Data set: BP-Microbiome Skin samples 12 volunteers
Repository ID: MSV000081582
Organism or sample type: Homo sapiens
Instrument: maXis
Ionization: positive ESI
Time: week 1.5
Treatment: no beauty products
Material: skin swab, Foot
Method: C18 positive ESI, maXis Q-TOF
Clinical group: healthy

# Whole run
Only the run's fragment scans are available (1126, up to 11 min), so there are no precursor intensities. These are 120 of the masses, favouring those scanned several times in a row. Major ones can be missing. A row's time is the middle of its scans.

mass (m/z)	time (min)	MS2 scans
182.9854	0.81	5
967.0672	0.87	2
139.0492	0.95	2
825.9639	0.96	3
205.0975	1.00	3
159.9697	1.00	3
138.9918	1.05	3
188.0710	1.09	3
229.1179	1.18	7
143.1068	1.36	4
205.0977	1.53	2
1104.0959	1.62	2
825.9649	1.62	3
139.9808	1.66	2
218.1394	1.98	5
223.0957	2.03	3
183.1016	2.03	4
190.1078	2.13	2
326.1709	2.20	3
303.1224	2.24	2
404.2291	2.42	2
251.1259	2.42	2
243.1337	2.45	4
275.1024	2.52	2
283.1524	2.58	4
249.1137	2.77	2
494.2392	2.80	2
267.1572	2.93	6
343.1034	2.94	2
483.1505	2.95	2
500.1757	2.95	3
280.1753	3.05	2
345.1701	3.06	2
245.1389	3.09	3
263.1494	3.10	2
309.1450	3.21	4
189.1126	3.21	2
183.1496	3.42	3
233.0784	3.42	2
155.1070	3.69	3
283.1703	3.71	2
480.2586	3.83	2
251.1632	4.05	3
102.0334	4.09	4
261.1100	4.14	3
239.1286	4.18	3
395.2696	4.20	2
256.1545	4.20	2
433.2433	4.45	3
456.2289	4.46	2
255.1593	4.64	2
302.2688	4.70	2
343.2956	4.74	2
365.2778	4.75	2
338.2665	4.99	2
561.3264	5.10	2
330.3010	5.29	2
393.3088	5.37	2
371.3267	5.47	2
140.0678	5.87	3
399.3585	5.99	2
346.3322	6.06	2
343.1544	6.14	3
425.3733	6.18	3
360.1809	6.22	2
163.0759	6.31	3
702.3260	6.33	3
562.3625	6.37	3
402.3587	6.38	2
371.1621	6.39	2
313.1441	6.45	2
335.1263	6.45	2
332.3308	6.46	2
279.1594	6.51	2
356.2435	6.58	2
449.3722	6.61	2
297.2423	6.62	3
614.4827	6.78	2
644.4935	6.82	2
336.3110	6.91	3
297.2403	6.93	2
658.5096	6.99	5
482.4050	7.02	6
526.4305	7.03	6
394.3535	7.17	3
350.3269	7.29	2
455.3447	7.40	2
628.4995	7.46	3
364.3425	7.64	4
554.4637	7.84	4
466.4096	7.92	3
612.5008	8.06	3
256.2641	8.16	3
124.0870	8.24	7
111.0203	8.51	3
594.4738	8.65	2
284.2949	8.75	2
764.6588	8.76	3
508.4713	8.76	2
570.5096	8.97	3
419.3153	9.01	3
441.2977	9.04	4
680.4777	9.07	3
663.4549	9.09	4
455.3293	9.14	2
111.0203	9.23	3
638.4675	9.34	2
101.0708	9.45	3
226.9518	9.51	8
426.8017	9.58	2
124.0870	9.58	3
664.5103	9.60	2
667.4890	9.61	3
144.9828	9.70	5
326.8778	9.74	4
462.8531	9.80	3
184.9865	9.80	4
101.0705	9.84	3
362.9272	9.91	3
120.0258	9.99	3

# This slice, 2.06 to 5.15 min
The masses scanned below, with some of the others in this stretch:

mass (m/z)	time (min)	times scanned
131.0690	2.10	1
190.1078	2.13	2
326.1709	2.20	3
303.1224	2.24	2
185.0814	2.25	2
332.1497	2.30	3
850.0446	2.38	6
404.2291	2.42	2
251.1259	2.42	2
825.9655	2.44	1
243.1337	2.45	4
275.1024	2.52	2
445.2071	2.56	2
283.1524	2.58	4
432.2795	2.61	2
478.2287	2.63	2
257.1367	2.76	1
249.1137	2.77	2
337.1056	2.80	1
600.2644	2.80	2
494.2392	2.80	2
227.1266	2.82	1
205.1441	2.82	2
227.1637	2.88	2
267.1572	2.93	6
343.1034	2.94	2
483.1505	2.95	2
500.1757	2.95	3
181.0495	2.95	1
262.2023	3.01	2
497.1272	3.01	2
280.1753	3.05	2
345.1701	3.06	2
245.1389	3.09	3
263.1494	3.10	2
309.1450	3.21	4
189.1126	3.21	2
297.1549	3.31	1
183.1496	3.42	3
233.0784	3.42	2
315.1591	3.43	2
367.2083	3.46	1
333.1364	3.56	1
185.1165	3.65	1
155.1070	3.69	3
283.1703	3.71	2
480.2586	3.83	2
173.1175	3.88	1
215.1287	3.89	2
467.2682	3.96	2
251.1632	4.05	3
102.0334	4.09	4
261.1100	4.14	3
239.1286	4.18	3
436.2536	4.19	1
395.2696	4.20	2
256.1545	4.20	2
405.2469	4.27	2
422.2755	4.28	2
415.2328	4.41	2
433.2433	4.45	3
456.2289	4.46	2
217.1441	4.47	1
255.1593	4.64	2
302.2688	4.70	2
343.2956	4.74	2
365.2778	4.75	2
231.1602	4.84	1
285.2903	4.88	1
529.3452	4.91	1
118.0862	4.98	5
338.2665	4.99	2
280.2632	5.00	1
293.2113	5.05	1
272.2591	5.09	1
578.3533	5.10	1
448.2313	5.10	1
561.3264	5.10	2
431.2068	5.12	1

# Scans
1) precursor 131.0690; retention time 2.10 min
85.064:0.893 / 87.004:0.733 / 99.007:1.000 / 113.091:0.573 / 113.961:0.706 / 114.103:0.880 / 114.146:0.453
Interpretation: Tentative composition C6H11O3+. A better scan would help confirm this. Some main peaks are unassigned, so the spectrum may be mixed.

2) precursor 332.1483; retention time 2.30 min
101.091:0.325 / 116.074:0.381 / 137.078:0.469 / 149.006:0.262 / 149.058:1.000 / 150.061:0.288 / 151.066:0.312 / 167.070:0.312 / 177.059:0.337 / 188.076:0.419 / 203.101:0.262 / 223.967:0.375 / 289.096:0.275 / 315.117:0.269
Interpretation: Tentative composition C18H22NO5+. Some main peaks are unassigned, so the spectrum may be mixed.

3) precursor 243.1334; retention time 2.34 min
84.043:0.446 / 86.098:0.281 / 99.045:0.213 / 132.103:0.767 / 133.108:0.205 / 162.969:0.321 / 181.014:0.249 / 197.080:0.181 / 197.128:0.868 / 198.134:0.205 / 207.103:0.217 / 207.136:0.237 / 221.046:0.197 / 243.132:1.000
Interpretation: Tentative composition C11H19N2O4+.

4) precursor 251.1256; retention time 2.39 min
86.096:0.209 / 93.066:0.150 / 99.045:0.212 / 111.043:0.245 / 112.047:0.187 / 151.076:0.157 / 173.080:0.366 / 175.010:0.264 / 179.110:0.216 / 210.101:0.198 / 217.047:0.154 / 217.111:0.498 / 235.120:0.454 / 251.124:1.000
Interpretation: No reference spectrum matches. Formula: undetermined. Small ions: 99.045 C5H7O2+, 86.096 C5H12N+.

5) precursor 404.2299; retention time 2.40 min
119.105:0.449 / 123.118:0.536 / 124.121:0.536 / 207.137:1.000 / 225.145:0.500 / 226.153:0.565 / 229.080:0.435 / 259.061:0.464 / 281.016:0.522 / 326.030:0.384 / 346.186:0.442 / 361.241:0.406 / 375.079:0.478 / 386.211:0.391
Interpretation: Tentative composition C19H34NO8+. A better scan would help confirm this. Some main peaks are unassigned, so the spectrum may be mixed.

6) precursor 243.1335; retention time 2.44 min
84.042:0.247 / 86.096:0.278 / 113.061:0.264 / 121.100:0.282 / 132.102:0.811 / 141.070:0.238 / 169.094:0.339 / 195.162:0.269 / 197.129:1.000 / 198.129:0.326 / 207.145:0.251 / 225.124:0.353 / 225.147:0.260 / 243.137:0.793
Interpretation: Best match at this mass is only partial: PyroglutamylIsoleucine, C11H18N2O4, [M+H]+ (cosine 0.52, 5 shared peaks). Ranked ion formulas (unconfirmed): C11H19N2O4+, score 0.81. Top candidate: [M+H]+ of C11H18N2O4. Assuming C11H19N2O4+: assigned product ions: 225.124 C11H17N2O3+, 197.129 C10H17N2O2+, 132.102 C6H14NO2+, 121.100 C9H13+, 113.061 C6H9O2+, 86.096 C5H12N+. Neutral losses: H2O to 225.124.

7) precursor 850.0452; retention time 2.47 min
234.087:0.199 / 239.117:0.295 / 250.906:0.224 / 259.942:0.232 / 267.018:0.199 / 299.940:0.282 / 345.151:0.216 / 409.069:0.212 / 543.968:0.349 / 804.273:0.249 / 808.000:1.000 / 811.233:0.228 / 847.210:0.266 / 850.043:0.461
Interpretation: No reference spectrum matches. Formula: undetermined. Neutral losses: C3H6 to 808.000.

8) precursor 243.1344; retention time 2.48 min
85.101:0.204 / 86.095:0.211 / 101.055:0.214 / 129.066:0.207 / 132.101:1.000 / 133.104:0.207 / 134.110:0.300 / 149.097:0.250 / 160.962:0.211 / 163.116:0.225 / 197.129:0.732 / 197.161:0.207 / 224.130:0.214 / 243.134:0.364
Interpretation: Likely formula C11H18N2O4 ([M+H]+, ion C11H19N2O4+). Likely class: Carboxylic acids and derivatives.
Assigned peaks: 243.134 precursor; 197.129 C10H17N2O2+ loss of CH2O2; 149.097 C10H13O+ loss of CH6N2O3; 132.101 C6H14NO2+; 129.066 C5H9N2O2+; 86.095 C5H12N+; 85.101 C6H13+
Ranked candidates for C11H18N2O4 [M+H]+: Pyroglutamylleucine, CC(C)CC(NC(=O)C1CCC(=O)N1)C(=O)O, p=38%; PyroglutamylIsoleucine, CCC(C)C(NC(=O)C1CCC(=O)N1)C(=O)O, p=6%; 2-[(5-oxopyrrolidine-2-carbonyl)amino]hexanoic acid, CCCCC(NC(=O)C1CCC(=O)N1)C(=O)O, p=4%; not listed, p=52%

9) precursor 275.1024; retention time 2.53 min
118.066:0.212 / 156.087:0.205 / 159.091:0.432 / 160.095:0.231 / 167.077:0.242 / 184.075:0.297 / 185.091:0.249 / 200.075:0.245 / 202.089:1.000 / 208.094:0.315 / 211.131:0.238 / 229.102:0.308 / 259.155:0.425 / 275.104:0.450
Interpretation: Tentative composition C14H15N2O4+. A better scan would help confirm this. Some main peaks are unassigned, so the spectrum may be mixed.

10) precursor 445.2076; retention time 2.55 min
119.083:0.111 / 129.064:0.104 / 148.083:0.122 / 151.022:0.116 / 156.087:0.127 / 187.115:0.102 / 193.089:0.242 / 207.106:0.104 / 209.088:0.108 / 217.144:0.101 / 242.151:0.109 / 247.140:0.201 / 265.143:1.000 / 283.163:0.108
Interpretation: The ion is C21H33O10+. A better scan would help confirm this.

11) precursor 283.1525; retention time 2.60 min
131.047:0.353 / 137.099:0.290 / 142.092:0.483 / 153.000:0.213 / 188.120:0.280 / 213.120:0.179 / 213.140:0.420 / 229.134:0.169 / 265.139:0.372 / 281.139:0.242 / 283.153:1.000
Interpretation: Tentative composition C15H23O5+. Another ion of the same compound would help confirm this.

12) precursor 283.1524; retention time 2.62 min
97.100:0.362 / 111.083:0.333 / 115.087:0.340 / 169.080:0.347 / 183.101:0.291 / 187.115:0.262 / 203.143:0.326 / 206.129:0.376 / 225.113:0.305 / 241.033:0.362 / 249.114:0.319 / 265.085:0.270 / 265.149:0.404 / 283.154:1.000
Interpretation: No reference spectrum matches. Formula: undetermined. Small ions: 115.087 C5H11N2O+, 97.100 C7H13+.

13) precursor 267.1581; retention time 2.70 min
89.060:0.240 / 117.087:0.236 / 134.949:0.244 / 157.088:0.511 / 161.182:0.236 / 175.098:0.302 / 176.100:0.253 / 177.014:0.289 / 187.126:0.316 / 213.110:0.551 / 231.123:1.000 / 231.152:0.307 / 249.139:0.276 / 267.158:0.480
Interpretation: Tentative composition C15H23O4+. A better scan would help confirm this. Some main peaks are unassigned, so the spectrum may be mixed.

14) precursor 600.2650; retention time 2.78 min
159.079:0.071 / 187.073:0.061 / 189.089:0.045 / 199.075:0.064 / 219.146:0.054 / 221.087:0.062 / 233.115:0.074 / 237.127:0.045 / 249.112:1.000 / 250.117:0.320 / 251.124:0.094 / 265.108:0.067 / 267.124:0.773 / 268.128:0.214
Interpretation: [M+NH4]+ of C28H38O13; a weak lead is Lyoniresinol 9'-glucoside, COc1cc(C2c3c(cc(OC)c(O)c3OC)CC(CO)C2COC2OC(CO)C(O)C(O)C2O)cc(OC)c1O or something close to it. Likely class: Lignan glycosides.
Assigned peaks: 267.124 C14H19O5+; 265.108 C14H17O5+; 249.112 C14H17O4+; 237.127 C17H17O+; 233.115 C14H17O3+; 199.075 C13H11O2+; 187.073 C12H11O2+; 159.079 C11H11O+

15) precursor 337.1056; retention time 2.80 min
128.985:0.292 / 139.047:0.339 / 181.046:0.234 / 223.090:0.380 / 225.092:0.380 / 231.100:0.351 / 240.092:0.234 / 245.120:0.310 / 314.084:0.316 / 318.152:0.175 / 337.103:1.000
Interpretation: Tentative composition C18H18NaO5+. Another ion of the same compound would help confirm this.

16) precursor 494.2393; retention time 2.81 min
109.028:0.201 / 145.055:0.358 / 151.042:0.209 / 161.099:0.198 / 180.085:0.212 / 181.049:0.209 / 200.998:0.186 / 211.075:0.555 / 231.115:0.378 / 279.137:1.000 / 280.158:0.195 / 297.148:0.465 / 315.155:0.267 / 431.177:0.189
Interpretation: Tentative composition C25H36NO9+. A better scan would help confirm this.
Assigned peaks: 297.148 C19H21O3+; 231.115 C18H15+; 211.075 C14H11O2+; 181.049 C9H9O4+; 109.028 C6H5O2+

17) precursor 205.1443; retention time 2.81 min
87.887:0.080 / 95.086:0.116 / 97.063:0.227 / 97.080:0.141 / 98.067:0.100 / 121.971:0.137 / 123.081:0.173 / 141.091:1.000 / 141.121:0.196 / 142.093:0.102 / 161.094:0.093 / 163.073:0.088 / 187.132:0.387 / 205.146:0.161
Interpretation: Likely formula C10H20O4 ([M+H]+, ion C10H21O4+). A better scan would help confirm this.
Assigned peaks: 187.132 C10H19O3+ loss of H2O; 141.091 C8H13O2+; 123.081 C8H11O+; 97.063 C6H9O+; 95.086 C7H11+

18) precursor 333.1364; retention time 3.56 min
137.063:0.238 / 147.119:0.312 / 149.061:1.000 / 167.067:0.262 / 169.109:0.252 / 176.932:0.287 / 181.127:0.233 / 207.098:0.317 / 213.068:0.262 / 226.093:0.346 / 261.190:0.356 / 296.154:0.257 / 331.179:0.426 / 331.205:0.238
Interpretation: Tentative composition C18H21O6+. A better scan would help confirm this. Some main peaks are unassigned, so the spectrum may be mixed.

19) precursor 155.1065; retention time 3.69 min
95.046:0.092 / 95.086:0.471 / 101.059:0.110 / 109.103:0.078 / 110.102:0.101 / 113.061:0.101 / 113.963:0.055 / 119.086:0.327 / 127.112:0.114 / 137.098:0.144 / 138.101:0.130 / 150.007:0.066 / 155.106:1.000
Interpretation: Likely formula C9H14O2 ([M+H]+, ion C9H15O2+).
Assigned peaks: 155.106 precursor; 127.112 C8H15O+ loss of CO; 119.086 C9H11+ loss of 2 H2O; 113.061 C6H9O2+ loss of C3H6; 101.059 C5H9O2+ loss of C4H6; 95.086 C7H11+ loss of C2H4O2
Ranked candidates for C9H14O2 [M+H]+: Octahydrocoumarin, trans-(-)-, O=C1CCC2CCCCC2O1, p=36%; 5-pent-1-enyloxolan-2-one, CCCC=CC1CCC(=O)O1, p=5%; Boschnialactone, CC1CCC2CC(=O)OCC12, p=4%; Godecke, O=C1CC2(CCCCC2)CO1, p=4%; not listed, p=51%

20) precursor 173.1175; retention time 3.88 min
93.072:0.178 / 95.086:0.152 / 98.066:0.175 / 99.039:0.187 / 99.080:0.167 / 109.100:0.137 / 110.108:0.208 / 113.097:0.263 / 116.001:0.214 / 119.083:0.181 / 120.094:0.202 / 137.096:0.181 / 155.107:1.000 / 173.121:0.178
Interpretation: Likely formula C9H16O3 ([M+H]+, ion C9H17O3+).
Assigned peaks: 155.107 C9H15O2+ loss of H2O; 137.096 C9H13O+ loss of 2 H2O; 113.097 C7H13O+ loss of C2H4O2; 109.100 C8H13+ loss of CH2O2 + H2O; 99.080 C6H11O+ loss of C3H6O2; 95.086 C7H11+ loss of C2H6O3
Ranked candidates for C9H16O3 [M+H]+: FA 9:1+1O, O=CCCCCCCCC(=O)O, p=6%; 2-(2,2-dimethyloxolan-3-yl)propanoic acid, CC(C(=O)O)C1CCOC1(C)C, p=5%; 3-methyl-3-(4-methylidene-1,3-dioxolan-2-yl)butan-1-ol, C=C1COC(C(C)(C)CCO)O1, p=5%; not listed, p=84%

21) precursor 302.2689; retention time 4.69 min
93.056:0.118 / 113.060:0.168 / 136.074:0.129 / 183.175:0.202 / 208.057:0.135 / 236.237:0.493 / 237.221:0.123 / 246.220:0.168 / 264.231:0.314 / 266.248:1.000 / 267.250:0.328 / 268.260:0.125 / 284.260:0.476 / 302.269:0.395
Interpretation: Tentative composition C17H36NO3+.
Assigned peaks: 302.269 precursor; 284.260 C17H34NO2+ loss of H2O; 266.248 C17H32NO+ loss of 2 H2O; 237.221 C16H29O+; 236.237 C16H30N+; 183.175 C12H23O+; 113.060 C6H9O2+

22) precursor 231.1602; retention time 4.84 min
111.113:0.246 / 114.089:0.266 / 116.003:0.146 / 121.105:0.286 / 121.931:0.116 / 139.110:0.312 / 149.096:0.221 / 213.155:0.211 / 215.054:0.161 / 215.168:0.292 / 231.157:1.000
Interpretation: Tentative composition C12H23O4+. A better scan would help confirm this.

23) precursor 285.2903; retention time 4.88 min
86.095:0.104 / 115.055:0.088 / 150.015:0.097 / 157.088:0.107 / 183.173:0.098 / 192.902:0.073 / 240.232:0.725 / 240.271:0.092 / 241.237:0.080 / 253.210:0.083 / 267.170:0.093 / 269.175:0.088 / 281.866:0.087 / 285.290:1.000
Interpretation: Tentative composition C17H37N2O+.

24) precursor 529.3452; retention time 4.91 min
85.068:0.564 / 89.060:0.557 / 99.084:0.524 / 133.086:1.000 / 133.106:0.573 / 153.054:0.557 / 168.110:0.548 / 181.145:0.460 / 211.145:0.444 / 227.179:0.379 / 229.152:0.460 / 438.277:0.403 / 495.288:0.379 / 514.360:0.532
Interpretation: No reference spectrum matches. Formula: undetermined. Small ions: 89.060 C4H9O2+.

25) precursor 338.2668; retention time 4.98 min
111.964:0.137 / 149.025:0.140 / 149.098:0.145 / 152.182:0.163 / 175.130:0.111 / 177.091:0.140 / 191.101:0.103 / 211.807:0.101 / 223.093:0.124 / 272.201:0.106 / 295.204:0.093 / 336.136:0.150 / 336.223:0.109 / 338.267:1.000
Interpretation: The ion is C18H37NNaO3+. Another ion of the same compound would help confirm this.

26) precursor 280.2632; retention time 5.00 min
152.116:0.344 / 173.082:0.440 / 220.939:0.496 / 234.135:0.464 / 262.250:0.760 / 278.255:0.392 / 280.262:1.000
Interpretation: Tentative composition C18H34NO+. A better scan would help confirm this.

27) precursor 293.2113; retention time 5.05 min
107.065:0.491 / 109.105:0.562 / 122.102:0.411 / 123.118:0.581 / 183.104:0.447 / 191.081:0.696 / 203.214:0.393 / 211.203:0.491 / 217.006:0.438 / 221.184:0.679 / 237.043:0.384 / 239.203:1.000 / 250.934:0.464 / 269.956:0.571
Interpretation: Tentative composition C16H30NaO3+. Another ion of the same compound would help confirm this. Some main peaks are unassigned, so the spectrum may be mixed.

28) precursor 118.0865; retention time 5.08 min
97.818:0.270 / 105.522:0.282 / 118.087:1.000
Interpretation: Tentative composition C5H12NO2+. A better scan would help confirm this.

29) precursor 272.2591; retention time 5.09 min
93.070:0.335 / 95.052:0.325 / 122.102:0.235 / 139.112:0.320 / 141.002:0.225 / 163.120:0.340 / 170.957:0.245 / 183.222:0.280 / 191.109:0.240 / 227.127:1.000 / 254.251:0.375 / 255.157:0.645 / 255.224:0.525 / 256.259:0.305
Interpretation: Tentative composition C16H34NO2+. Some main peaks are unassigned, so the spectrum may be mixed.

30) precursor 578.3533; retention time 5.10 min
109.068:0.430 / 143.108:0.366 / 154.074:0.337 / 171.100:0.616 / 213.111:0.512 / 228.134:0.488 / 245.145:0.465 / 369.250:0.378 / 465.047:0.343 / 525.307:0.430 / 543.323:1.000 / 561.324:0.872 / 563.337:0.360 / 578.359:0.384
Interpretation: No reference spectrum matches. Formula: undetermined. Neutral losses: NH3 to 561.324. Small ions: 143.108 C8H15O2+.

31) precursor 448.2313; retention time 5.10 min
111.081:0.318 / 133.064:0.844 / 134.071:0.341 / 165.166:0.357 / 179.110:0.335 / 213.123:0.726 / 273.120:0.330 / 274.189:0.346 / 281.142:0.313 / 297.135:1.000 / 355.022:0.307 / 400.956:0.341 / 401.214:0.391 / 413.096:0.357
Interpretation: Tentative composition C24H34NO7+. Another ion of the same compound would help confirm this. Some main peaks are unassigned, so the spectrum may be mixed.

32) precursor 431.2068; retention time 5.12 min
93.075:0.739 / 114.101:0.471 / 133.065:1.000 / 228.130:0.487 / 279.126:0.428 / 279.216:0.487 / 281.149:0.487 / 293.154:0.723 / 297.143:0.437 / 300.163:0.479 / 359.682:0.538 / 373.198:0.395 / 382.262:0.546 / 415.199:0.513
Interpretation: Tentative composition C24H31O7+. A better scan would help confirm this. Some main peaks are unassigned, so the spectrum may be mixed.

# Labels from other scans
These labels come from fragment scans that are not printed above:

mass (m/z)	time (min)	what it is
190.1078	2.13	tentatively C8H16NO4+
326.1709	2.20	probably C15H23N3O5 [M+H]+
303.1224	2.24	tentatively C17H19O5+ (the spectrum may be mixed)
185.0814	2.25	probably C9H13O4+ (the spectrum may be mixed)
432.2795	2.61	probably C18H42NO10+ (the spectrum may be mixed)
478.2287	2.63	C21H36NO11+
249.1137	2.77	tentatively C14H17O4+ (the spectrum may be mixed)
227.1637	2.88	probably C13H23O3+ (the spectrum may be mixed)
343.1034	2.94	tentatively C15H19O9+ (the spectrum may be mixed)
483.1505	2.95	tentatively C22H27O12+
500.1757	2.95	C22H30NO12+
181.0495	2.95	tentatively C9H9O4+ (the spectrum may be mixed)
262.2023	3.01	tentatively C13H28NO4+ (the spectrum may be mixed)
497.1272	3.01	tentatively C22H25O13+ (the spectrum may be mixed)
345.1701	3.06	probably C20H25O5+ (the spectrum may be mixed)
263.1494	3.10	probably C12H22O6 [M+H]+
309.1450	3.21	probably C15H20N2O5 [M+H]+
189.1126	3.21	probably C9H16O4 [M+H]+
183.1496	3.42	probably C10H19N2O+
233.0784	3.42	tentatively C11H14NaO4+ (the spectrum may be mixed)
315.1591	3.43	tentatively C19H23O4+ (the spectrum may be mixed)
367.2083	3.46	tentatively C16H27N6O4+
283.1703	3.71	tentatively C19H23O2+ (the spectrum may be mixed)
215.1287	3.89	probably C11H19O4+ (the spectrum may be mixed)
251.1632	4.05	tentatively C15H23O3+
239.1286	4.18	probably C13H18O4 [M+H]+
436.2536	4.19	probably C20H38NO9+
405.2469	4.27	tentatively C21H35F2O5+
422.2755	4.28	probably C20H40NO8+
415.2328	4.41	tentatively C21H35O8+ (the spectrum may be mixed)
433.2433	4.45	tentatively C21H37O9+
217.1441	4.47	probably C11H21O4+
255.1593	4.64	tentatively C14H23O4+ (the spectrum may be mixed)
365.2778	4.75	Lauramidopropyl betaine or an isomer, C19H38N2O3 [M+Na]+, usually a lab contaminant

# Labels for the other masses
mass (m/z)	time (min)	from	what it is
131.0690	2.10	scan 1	tentatively C6H11O3+ (the spectrum may be mixed)
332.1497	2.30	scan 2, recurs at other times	tentatively C18H22NO5+ (the spectrum may be mixed) (perhaps background, or a peak's tail)
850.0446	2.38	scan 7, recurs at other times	unlabelled (perhaps background, or a peak's tail)
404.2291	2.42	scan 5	tentatively C19H34NO8+ (the spectrum may be mixed)
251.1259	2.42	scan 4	unlabelled
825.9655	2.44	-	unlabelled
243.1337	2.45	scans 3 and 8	probably C11H18N2O4 [M+H]+
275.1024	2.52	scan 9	tentatively C14H15N2O4+ (the spectrum may be mixed)
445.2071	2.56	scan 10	probably C21H33O10+
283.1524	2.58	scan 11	tentatively C15H23O5+
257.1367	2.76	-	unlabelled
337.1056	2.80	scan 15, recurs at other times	tentatively C18H18NaO5+ (perhaps background, or a peak's tail)
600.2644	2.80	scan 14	tentatively Lyoniresinol 9'-glucoside or an isomer, C28H38O13 [M+NH4]+
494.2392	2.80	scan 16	tentatively C25H36NO9+
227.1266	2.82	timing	probably [M+Na]+ of the molecule that gives 205.1441 (C10H20O4)
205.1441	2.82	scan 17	probably C10H20O4 [M+H]+
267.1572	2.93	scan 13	tentatively C15H23O4+ (the spectrum may be mixed)
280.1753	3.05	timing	probably [M+NH4]+ of the molecule that gives 263.1494 (C12H22O6)
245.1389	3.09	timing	probably [M+H-H2O]+ of the molecule that gives 263.1494 (C12H22O6)
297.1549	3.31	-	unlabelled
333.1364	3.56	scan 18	tentatively C18H21O6+ (the spectrum may be mixed)
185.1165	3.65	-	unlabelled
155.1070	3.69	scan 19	probably C9H14O2 [M+H]+
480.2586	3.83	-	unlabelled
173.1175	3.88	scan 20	probably C9H16O3 [M+H]+
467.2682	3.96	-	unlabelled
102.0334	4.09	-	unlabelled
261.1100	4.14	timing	probably [M+Na]+ of the molecule that gives 239.1286 (C13H18O4)
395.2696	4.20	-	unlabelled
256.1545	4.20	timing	probably [M+NH4]+ of the molecule that gives 239.1286 (C13H18O4)
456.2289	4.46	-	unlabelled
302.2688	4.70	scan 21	tentatively C17H36NO3+
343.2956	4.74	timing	probably [M+H]+ of the molecule that gives 365.2778 (Lauramidopropyl betaine or an isomer), usually a lab contaminant
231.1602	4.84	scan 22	tentatively C12H23O4+
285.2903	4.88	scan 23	tentatively C17H37N2O+
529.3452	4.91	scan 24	unlabelled
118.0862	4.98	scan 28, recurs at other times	tentatively C5H12NO2+ (perhaps background, or a peak's tail)
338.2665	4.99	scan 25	probably C18H37NNaO3+
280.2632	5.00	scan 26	tentatively C18H34NO+
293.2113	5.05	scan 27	tentatively C16H30NaO3+ (the spectrum may be mixed)
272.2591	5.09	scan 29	tentatively C16H34NO2+ (the spectrum may be mixed)
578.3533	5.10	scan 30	unlabelled
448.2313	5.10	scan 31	tentatively C24H34NO7+ (the spectrum may be mixed)
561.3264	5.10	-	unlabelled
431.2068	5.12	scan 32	tentatively C24H31O7+ (the spectrum may be mixed)

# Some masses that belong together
- At 2.82 min, 2 masses probably come from one molecule, C10H20O4: 205.1441 [M+H]+ and 227.1266 [M+Na]+.
- At 3.10 min, 3 masses probably come from one molecule, C12H22O6: 263.1494 [M+H]+, 280.1753 [M+NH4]+ and 245.1389 [M+H-H2O]+.
- At 4.18 min, 3 masses probably come from one molecule, C13H18O4: 239.1286 [M+H]+, 261.1100 [M+Na]+ and 256.1545 [M+NH4]+.
- At 4.75 min, 2 masses probably come from one molecule, Lauramidopropyl betaine or an isomer (C19H38N2O3), usually a lab contaminant: 365.2778 [M+Na]+ and 343.2956 [M+H]+.